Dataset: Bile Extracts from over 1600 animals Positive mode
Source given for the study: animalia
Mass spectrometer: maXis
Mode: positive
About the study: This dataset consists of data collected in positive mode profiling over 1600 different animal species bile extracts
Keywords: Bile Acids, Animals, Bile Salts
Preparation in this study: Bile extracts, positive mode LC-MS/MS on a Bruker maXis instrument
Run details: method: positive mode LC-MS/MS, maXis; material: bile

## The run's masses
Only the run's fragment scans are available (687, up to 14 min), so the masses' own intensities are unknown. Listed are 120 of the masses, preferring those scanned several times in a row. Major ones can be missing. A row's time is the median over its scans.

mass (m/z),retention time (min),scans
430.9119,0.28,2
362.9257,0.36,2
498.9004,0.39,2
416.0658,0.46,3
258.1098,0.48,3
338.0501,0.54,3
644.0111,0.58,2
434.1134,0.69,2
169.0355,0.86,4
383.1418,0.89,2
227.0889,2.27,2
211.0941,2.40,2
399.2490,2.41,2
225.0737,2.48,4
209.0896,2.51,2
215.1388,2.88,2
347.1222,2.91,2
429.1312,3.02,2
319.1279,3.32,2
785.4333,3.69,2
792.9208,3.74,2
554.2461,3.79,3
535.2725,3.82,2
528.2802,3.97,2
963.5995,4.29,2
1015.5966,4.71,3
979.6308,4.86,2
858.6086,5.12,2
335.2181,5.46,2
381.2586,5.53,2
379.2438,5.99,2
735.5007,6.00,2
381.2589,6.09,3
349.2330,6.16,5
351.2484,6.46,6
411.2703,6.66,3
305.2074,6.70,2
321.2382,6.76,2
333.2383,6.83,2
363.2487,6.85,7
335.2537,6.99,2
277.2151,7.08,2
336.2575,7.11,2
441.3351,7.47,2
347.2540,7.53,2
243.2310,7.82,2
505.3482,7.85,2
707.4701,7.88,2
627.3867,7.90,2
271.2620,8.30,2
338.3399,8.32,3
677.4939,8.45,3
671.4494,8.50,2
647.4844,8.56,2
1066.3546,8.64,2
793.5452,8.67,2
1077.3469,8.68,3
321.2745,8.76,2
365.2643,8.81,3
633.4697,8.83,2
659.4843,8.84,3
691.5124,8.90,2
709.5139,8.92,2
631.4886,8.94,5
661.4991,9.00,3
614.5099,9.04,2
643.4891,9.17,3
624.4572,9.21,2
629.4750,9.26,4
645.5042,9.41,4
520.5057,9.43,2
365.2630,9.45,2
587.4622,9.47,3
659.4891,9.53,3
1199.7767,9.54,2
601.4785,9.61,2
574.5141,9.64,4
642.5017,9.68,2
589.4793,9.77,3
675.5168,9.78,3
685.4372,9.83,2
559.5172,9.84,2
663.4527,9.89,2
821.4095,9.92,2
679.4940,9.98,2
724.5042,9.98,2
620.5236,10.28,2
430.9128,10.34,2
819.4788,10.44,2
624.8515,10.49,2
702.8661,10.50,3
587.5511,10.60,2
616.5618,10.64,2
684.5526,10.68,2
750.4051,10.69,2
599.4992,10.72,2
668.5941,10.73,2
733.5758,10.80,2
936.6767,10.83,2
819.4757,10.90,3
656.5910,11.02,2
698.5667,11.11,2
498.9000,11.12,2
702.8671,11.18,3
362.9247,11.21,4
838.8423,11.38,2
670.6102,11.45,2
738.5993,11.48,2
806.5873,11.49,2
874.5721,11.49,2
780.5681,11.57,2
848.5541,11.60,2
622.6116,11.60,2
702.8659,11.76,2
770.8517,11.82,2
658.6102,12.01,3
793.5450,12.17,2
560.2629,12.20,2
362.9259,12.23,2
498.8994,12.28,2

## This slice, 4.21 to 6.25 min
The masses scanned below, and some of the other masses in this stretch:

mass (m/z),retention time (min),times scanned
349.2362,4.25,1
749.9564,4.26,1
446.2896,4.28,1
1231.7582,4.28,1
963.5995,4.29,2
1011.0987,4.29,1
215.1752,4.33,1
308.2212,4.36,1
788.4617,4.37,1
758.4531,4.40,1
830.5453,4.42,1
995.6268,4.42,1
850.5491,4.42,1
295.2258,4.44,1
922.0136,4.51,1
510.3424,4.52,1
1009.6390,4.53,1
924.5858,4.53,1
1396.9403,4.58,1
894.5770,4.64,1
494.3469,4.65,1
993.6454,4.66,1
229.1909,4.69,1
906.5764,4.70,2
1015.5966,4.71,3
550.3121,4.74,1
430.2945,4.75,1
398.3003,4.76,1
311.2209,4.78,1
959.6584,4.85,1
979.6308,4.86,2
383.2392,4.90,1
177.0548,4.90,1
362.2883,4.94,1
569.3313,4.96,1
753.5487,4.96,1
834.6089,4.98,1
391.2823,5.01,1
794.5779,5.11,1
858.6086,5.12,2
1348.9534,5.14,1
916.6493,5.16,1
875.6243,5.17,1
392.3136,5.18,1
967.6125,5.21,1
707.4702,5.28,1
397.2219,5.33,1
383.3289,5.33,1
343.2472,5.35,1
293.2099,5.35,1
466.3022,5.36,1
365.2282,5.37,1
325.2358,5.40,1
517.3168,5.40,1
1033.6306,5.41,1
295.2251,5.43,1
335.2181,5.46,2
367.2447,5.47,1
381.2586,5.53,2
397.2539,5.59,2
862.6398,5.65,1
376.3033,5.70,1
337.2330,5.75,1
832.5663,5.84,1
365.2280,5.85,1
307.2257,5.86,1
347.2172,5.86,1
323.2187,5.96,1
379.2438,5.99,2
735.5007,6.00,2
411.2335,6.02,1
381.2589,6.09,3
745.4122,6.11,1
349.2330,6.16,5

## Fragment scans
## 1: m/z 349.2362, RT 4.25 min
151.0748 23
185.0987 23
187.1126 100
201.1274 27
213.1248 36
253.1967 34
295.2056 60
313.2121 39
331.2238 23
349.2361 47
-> C21H33O4+; most likely C21H32O4 as [M+H]+. No structure assigned. Confidence 0.80.
Possible structures for C21H32O4 [M+H]+ (probability): CC(=O)C1(O)CCC2C3CCC4CC(O)CCC4(C)C3C(=O)CC21C 0.17; 3b,15b,17a-Trihydroxy-pregnenone, CC(=O)C1(O)CC(O)C2C3CC=C4CC(O)CCC4(C)C3CCC21C 0.08; CC(=O)C1CCC2C3C(=O)CC4CC(O)CCC4(C)C3C(O)CC12C 0.07; CC(=O)C1C(O)CC2C3CCC4CC(O)CCC4(C)C3CC(=O)C21C 0.06; something else 0.62
Peaks: 151.0748 = C9H11O2+; 187.1126 = C13H15O+; 201.1274 = C14H17O+; 253.1967 = C19H25+; 295.2056 = C21H27O+; 313.2121 = C21H29O2+; 331.2238 = C21H31O3+; 349.2361 = C21H33O4+ (precursor)

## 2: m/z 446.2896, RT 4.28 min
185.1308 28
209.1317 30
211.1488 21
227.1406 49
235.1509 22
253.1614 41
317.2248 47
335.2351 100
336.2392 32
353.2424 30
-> [M+H-H2O]+ of C26H41NO6; best candidate, uncertain: 7-oxo-glycodeoxycholate, CC(CCC(=O)NCC(=O)O)C1CCC2C3C(=O)CC4CC(O)CCC4(C)C3CC(O)C12C. Confidence 0.51. Class: Steroids and steroid derivatives.
Possible structures for C26H41NO6 [M+H-H2O]+ (probability): 7-oxo-glycodeoxycholate, CC(CCC(=O)NCC(=O)O)C1CCC2C3C(=O)CC4CC(O)CCC4(C)C3CC(O)C12C 0.51; something else 0.49
Peaks: 185.1308 = C14H17+; 209.1317 = C16H17+; 211.1488 = C16H19+; 227.1406 = C16H19O+; 235.1509 = C11H23O5+; 317.2248 = C24H29+; 335.2351 = C24H31O+

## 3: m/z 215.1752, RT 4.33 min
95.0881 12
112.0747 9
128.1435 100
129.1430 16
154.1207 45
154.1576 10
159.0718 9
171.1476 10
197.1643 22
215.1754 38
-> C11H23N2O2+; most likely C11H22N2O2 as [M+H]+. No structure assigned. Confidence 0.74.
Peaks: 112.0747 = C6H10NO+; 128.1435 = C8H18N+; 154.1207 = C9H16NO+; 154.1576 = C10H20N+; 171.1476 = C9H19N2O+; 197.1643 = C11H21N2O+; 215.1754 = C11H23N2O2+ (precursor)

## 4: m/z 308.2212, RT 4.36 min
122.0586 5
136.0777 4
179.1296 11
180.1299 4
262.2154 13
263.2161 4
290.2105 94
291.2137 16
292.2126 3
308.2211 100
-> C18H30NO3+; most likely C18H29NO3 as [M+H]+. No structure assigned. Confidence 0.95.
Possible structures for C18H29NO3 [M+H]+ (probability): 1-hydroxy-12-(5-hydroxy-6-methylpyridin-2-yl)dodecan-6-one, Cc1nc(CCCCCCC(=O)CCCCCO)ccc1O 0.06; 12-(4-hydroxyanilino)dodecanoic acid, O=C(O)CCCCCCCCCCCNc1ccc(O)cc1 0.04; O=C(O)CC1(CN2CC3(CCCCC3)CC2=O)CCCCC1 0.03; something else 0.87
Peaks: 122.0586 = C7H8NO+; 262.2154 = C17H28NO+; 290.2105 = C18H28NO2+

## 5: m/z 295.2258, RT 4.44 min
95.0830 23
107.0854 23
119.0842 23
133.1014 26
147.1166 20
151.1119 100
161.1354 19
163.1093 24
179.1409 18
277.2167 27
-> Ion formula C18H31O3+; adduct and structure open. Confidence 1.00.
Peaks: 107.0854 = C8H11+; 119.0842 = C9H11+; 133.1014 = C10H13+; 147.1166 = C11H15+; 151.1119 = C10H15O+; 179.1409 = C12H19O+; 277.2167 = C18H29O2+

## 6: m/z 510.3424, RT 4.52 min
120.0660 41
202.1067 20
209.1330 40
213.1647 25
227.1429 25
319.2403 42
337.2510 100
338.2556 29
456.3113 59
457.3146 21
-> Tentative composition C28H48NO7+. This scan alone may not settle the call. Confidence 0.90.
Peaks: 202.1067 = C9H16NO4+; 209.1330 = C16H17+; 213.1647 = C16H21+; 227.1429 = C16H19O+; 456.3113 = C28H42NO4+

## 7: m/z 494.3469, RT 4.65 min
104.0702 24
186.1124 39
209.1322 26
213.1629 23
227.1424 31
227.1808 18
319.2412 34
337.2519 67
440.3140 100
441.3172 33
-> Ion formula C28H48NO6+; adduct and structure open. Confidence 1.00. Class: Steroids and steroid derivatives.
Peaks: 104.0702 = C4H10NO2+; 186.1124 = C9H16NO3+; 209.1322 = C16H17+; 213.1629 = C16H21+; 227.1424 = C16H19O+; 227.1808 = C17H23+; 440.3140 = C28H42NO3+

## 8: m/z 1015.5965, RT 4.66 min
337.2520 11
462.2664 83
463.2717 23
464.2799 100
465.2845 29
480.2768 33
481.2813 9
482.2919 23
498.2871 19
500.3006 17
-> Tentative composition C54H88NaO16+. Another ion of the same compound would help confirm this. Confidence 0.67.

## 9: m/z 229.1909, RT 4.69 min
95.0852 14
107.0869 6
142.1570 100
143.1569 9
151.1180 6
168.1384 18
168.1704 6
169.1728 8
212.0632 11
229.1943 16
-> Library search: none. Formula candidates: C12H25N2O2+ 0.80. The first would be C12H24N2O2 as [M+H]+. If C12H25N2O2+: assigned ions: 168.1384 C10H18NO+, 142.1570 C9H20N+, 107.0869 C8H11+, 95.0852 C7H11+.

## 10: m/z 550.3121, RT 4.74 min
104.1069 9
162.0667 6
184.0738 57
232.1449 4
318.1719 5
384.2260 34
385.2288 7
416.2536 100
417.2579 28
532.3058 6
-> Ion formula C26H49NO9P+; adduct and structure open. This scan alone may not settle the call. Confidence 0.97.
Peaks: 104.1069 = C5H14NO+; 416.2536 = C21H39NO5P+; 532.3058 = C26H47NO8P+

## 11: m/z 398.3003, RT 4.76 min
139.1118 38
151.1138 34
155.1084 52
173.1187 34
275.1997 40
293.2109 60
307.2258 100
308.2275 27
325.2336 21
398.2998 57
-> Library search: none. No confident formula.

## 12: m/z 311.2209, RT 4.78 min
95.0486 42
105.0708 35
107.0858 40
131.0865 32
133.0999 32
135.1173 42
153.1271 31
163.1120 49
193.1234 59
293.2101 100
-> Ion formula C18H31O4+; adduct and structure open. Confidence 1.00.
Peaks: 95.0486 = C6H7O+; 105.0708 = C8H9+; 107.0858 = C8H11+; 131.0865 = C10H11+; 133.0999 = C10H13+; 135.1173 = C10H15+; 153.1271 = C10H17O+; 163.1120 = C11H15O+; 193.1234 = C12H17O2+; 293.2101 = C18H29O3+

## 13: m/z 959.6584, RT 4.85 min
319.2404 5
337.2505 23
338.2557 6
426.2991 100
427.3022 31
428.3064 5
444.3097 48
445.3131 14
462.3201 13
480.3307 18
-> Ion formula C54H91N2O12+; adduct and structure open. Confidence 0.95. Class: Steroids and steroid derivatives.
Possible structures for C27H45NO6 [2M+H]+ (probability): Cholylsarcosine, CC(CCC(=O)N(C)CC(=O)O)C1CCC2C3C(O)CC4CC(O)CCC4(C)C3CC(O)C12C 0.13; COC1CC2CC(O)CCC2(C)C2CC(O)C3(C)C(C(C)CCC(=O)NCC(=O)O)CCC3C12 0.13; COC1CCC2(C)C(C1)CC(O)C1C2CC(O)C2(C)C(C(C)CCC(=O)NCC(=O)O)CCC12 0.10; COC(=O)CNC(=O)CCC(C)C1CCC2C3C(O)CC4CC(O)CCC4(C)C3CC(O)C12C (in silico) 0.09; Ala-CA, CC(NC(=O)CCC(C)C1CCC2C3C(O)CC4CC(O)CCC4(C)C3CC(O)C12C)C(=O)O 0.06; something else 0.49
Peaks: 426.2991 = C27H40NO3+; 444.3097 = C27H42NO4+; 462.3201 = C27H44NO5+; 480.3307 = C27H46NO6+

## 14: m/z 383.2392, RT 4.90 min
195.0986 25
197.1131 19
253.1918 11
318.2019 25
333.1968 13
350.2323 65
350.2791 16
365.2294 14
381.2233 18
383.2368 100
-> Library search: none. No confident formula. Losses from the precursor: H2O to 365.2294.

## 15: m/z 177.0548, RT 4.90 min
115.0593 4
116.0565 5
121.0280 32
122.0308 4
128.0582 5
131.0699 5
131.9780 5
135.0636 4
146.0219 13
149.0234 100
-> Ion formula C10H9O3+; adduct and structure open. This scan alone may not settle the call. Confidence 0.98.
Possible structures for C10H10O4 [M+H-H2O]+ (probability): Monoethyl phthalate, CCOC(=O)c1ccccc1C(=O)O 0.32; something else 0.68
Peaks: 121.0280 = C7H5O2+; 149.0234 = C8H5O3+

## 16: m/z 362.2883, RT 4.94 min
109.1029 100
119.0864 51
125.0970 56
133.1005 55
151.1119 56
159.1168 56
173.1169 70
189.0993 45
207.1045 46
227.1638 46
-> Tentative composition C19H40NO5+. Confidence 0.55.
Peaks: 119.0864 = C9H11+; 125.0970 = C8H13O+; 133.1005 = C10H13+; 151.1119 = C10H15O+; 159.1168 = C12H15+; 173.1169 = C9H17O3+

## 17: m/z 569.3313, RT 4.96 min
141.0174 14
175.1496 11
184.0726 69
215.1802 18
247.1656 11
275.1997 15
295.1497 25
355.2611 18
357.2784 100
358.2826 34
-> C30H48O10, [M+H]+: 23-carboxy-7-hydroxy-24-norcholan-3-yl b-D-glucopyranosiduronic acid or an isomer (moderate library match). CC(CCC(=O)O)C1CCC2C3C(O)CC4CC(OC5OC(C(=O)O)C(O)C(O)C5O)CCC4(C)C3CCC12C. Class: Lipids and lipid-like molecules > Steroids and steroid derivatives.
Peaks: 141.0174 = C6H5O4+; 215.1802 = C16H23+; 275.1997 = C18H27O2+; 355.2611 = C24H35O2+; 357.2784 = C24H37O2+

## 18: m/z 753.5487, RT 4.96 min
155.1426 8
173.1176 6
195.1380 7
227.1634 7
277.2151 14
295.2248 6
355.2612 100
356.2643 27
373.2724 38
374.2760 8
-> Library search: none. Formula candidates: C41H78NaO10+ 0.12.

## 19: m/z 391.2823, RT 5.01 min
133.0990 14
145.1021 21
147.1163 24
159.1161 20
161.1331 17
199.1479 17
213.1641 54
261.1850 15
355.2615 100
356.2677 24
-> Putatively cholic acid (C24H40O5, [M+H-H2O]+): CC(CCC(=O)O)C1CCC2C3C(O)CC4CC(O)CCC4(C)C3CC(O)C12C Alternative with the same formula: CC(CCC(=O)O)C1CCC2(O)C3C(O)CC4CC(O)CCC4(C)C3CCC12C. (Lipids and lipid-like molecules / Steroids and steroid derivatives).
Peaks: 145.1021 = C11H13+; 147.1163 = C11H15+; 159.1161 = C12H15+; 161.1331 = C12H17+; 199.1479 = C15H19+; 213.1641 = C16H21+; 261.1850 = C17H25O2+; 355.2615 = C24H35O2+

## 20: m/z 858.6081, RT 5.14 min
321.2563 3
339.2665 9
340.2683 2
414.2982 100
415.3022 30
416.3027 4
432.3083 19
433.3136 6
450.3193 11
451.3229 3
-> Tentative composition C50H84NO10+. Another ion of the same compound would help confirm this. Confidence 0.52.
Peaks: 339.2665 = C24H35O+; 414.2982 = C26H40NO3+; 432.3083 = C26H42NO4+; 450.3193 = C26H44NO5+

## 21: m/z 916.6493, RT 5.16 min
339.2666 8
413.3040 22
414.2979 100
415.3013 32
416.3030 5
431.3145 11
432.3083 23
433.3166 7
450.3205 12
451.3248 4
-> Tentative composition C52H90N3O10+. Another ion of the same compound would help confirm this. Confidence 0.78.

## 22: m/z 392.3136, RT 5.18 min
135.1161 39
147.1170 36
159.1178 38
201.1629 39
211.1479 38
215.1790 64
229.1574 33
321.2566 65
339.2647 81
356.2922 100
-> Ion formula C24H42NO3+; adduct and structure open. Confidence 0.93. Class: Steroids and steroid derivatives.
Peaks: 135.1161 = C10H15+; 147.1170 = C11H15+; 159.1178 = C12H15+; 201.1629 = C15H21+; 211.1479 = C16H19+; 215.1790 = C16H23+; 321.2566 = C24H33+; 339.2647 = C24H35O+; 356.2922 = C24H38NO+

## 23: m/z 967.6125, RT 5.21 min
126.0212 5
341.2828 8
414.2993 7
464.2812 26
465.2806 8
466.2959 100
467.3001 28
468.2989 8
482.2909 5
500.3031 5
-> Ion formula C52H91N2O10S2+; adduct and structure open. Confidence 0.95. Class: Steroids and steroid derivatives.
Peaks: 126.0212 = C2H8NO3S+

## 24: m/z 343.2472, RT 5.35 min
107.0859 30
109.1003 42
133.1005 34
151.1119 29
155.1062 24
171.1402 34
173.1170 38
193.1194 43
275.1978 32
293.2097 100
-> Tentative composition C19H35O5+. This scan alone may not settle the call. Confidence 0.83.
Peaks: 107.0859 = C8H11+; 109.1003 = C8H13+; 133.1005 = C10H13+; 151.1119 = C10H15O+; 155.1062 = C9H15O2+; 173.1170 = C9H17O3+; 275.1978 = C18H27O2+; 293.2097 = C18H29O3+

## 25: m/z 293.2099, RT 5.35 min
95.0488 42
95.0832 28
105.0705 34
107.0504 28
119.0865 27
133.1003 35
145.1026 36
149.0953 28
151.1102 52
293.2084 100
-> Tentative composition C18H29O3+.

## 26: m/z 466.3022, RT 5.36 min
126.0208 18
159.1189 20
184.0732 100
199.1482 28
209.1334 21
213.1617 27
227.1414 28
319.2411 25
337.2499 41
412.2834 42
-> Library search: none. No confident formula.

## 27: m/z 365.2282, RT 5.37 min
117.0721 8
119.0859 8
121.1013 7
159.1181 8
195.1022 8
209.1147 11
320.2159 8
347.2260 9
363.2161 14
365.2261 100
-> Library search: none. No confident formula. Small ions: 121.1013 C9H13+, 119.0859 C9H11+.

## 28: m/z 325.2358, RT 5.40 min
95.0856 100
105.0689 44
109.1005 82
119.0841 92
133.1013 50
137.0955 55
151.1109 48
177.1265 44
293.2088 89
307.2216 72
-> Tentative composition C19H33O4+. Confidence 0.82.
Peaks: 95.0856 = C7H11+; 105.0689 = C8H9+; 109.1005 = C8H13+; 119.0841 = C9H11+; 133.1013 = C10H13+; 137.0955 = C9H13O+; 151.1109 = C10H15O+; 177.1265 = C12H17O+; 293.2088 = C18H29O3+

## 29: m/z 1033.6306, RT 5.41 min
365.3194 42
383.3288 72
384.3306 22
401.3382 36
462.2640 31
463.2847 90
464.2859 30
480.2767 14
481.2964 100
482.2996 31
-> Tentative composition C54H97O14S2+. Confidence 0.57.
Peaks: 383.3288 = C27H43O+; 401.3382 = C27H45O2+

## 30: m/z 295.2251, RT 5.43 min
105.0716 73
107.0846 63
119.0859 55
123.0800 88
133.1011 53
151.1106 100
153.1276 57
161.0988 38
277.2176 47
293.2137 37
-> Ion formula C18H31O3+; adduct and structure open. Confidence 1.00.
Peaks: 107.0846 = C8H11+; 119.0859 = C9H11+; 123.0800 = C8H11O+; 133.1011 = C10H13+; 151.1106 = C10H15O+; 153.1276 = C10H17O+; 277.2176 = C18H29O2+

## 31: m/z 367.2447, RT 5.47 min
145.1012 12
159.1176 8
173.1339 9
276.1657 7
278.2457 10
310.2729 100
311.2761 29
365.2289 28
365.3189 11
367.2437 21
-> Tentative composition C21H35O5+. This spectrum alone may not be enough to confirm it.

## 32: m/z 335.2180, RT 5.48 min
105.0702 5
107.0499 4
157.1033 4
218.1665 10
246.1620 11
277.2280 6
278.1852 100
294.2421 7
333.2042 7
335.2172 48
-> Tentative composition C20H31O4+. This scan alone may not settle the call. Confidence 0.72.
Possible structures for C20H30O4 [M+H]+ (probability): C=CC1(C)CC(O)C2(CCC3C(C)(C(=O)O)CCCC3(C)C2=O)C1 0.15; CC1(C(=O)O)CCCC2(C)C3CCC4CC3(CCC12)CC4C(=O)O 0.06; Agathic acid, C=C1CCC2C(C)(C(=O)O)CCCC2(C)C1CCC(C)=CC(=O)O 0.03; CC12CCC3C4(C)CCCC(C)(C(=O)O)C4CCC3(C1)C(O)C2=O 0.03; something else 0.73
Peaks: 105.0702 = C8H9+; 335.2172 = C20H31O4+ (precursor)

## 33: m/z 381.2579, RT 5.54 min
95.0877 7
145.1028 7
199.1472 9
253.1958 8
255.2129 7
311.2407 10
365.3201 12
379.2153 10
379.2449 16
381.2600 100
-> Tentative composition C20H38NaO5+. Another ion of the same compound would help confirm this.

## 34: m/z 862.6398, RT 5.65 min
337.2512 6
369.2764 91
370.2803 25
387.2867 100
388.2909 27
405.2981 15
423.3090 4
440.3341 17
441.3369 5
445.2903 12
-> Tentative composition C50H88NO10+. Another ion of the same compound would help confirm this. Confidence 0.87.
Peaks: 337.2512 = C24H33O+; 369.2764 = C25H37O2+; 387.2867 = C25H39O3+; 405.2981 = C25H41O4+; 423.3090 = C25H43O5+

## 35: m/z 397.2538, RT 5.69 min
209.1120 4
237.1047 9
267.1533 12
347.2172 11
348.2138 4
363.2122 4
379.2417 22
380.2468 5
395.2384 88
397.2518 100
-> Tentative composition C20H38NaO6+. This scan alone may not settle the call.

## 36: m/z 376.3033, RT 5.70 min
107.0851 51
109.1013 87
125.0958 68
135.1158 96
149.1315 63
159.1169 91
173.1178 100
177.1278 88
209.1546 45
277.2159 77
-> C20H42NO5+; most likely C20H38O5 as [M+NH4]+. No structure assigned. This scan alone may not settle the call. Confidence 0.87.
Peaks: 107.0851 = C8H11+; 109.1013 = C8H13+; 125.0958 = C8H13O+; 135.1158 = C10H15+; 149.1315 = C11H17+; 159.1169 = C12H15+; 173.1178 = C9H17O3+; 177.1278 = C12H17O+; 277.2159 = C18H29O2+

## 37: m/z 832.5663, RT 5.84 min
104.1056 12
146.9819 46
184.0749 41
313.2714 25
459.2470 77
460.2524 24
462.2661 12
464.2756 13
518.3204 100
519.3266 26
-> Tentative composition C44H83NO11P+. Confidence 0.56.
Peaks: 104.1056 = C5H14NO+; 184.0749 = C12H10NO+; 313.2714 = C19H37O3+; 459.2470 = C23H40O7P+; 464.2756 = C22H43NO7P+; 518.3204 = C26H49NO7P+

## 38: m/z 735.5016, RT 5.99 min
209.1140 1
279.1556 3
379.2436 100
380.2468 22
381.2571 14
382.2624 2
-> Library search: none. Formula candidates: C42H71O10+ 0.24.

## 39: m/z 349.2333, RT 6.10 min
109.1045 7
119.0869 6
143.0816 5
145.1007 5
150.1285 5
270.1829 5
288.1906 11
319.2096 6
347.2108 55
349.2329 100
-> Tentative composition C21H33O4+. This spectrum alone may not be enough to confirm it.

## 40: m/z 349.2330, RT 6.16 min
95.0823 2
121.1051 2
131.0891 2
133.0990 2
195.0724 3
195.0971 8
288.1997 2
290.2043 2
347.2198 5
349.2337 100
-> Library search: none. No confident formula.

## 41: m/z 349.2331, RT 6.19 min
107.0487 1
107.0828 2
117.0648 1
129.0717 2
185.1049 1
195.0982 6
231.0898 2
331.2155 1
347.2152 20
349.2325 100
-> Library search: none. Formula candidates: C16H33N2O6+ 0.12.

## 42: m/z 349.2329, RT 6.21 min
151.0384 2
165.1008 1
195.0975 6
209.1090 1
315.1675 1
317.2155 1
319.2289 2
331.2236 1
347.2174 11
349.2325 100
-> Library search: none. Formula candidates: C16H33N2O6+ 0.78. The first would be C16H32N2O6 as [M+H]+. If C16H33N2O6+: assigned ions: 331.2236 C16H31N2O5+, 195.0975 C6H15N2O5+, 165.1008 C9H13N2O+, 151.0384 C8H7O3+. Losses from the precursor: H2O to 331.2236.

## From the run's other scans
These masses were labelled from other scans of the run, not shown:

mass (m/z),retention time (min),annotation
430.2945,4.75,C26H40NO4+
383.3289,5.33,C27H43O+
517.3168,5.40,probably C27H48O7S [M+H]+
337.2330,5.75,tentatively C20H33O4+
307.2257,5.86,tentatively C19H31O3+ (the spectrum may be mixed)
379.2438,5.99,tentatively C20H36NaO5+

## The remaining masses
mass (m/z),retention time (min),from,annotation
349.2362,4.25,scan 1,probably C21H32O4 [M+H]+
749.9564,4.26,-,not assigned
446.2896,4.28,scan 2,"tentatively 7-oxo-glycodeoxycholate, C26H41NO6 [M+H-H2O]+"
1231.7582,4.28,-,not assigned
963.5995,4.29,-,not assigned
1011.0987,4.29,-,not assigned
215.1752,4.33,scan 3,probably C11H22N2O2 [M+H]+
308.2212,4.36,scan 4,probably C18H29NO3 [M+H]+
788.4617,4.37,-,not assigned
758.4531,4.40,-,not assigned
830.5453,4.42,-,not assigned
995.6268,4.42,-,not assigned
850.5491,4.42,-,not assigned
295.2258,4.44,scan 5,C18H31O3+
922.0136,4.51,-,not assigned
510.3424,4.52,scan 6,tentatively C28H48NO7+
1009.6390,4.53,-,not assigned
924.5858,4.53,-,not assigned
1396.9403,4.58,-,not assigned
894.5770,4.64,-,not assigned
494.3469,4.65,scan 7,C28H48NO6+
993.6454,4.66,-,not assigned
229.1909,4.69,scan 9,not assigned
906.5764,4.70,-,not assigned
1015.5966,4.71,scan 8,tentatively C54H88NaO16+
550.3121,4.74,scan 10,probably C26H49NO9P+
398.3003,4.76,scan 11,not assigned
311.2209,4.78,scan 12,C18H31O4+
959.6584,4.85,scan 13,C54H91N2O12+
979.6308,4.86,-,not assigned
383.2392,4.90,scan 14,not assigned
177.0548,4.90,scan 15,probably C10H9O3+
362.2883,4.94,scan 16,tentatively C19H40NO5+
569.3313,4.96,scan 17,"tentatively 23-carboxy-7-hydroxy-24-norcholan-3-yl b-D-glucopyranosiduronic acid or an isomer, C30H48O10 [M+H]+"
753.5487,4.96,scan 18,not assigned
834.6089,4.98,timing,probably [2M+NH4]+ of the molecule that gives 391.2823 (putatively cholic acid or an isomer)
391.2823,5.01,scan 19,"putatively cholic acid or an isomer, C24H40O5 [M+H-H2O]+"
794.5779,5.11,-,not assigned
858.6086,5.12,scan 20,tentatively C50H84NO10+
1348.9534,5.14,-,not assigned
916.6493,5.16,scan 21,tentatively C52H90N3O10+
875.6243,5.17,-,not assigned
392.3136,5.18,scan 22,C24H42NO3+
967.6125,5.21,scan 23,C52H91N2O10S2+
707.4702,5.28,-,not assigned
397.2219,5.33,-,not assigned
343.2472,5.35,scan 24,tentatively C19H35O5+
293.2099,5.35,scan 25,tentatively C18H29O3+
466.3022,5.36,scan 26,not assigned
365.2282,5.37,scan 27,not assigned
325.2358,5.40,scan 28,tentatively C19H33O4+
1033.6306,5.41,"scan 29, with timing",probably [2M+H]+ of the molecule that gives 517.3168 (C27H48O7S)
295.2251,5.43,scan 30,C18H31O3+
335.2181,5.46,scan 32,tentatively C20H31O4+
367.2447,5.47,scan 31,tentatively C21H35O5+
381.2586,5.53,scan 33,tentatively C20H38NaO5+
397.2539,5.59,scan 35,tentatively C20H38NaO6+
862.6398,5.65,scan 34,tentatively C50H88NO10+
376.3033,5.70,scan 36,probably C20H38O5 [M+NH4]+
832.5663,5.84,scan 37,tentatively C44H83NO11P+
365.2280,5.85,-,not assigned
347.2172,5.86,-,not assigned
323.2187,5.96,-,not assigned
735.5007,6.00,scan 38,not assigned
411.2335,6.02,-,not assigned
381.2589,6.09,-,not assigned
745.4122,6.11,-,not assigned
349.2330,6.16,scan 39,tentatively C21H33O4+

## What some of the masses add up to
- At 5.01 min, 2 masses probably come from one molecule, putatively cholic acid or an isomer (C24H40O5): 391.2823 [M+H-H2O]+ and 834.6089 [2M+NH4]+.
- At 5.40 min, 2 masses probably come from one molecule, C27H48O7S: 517.3168 [M+H]+ and 1033.6306 [2M+H]+.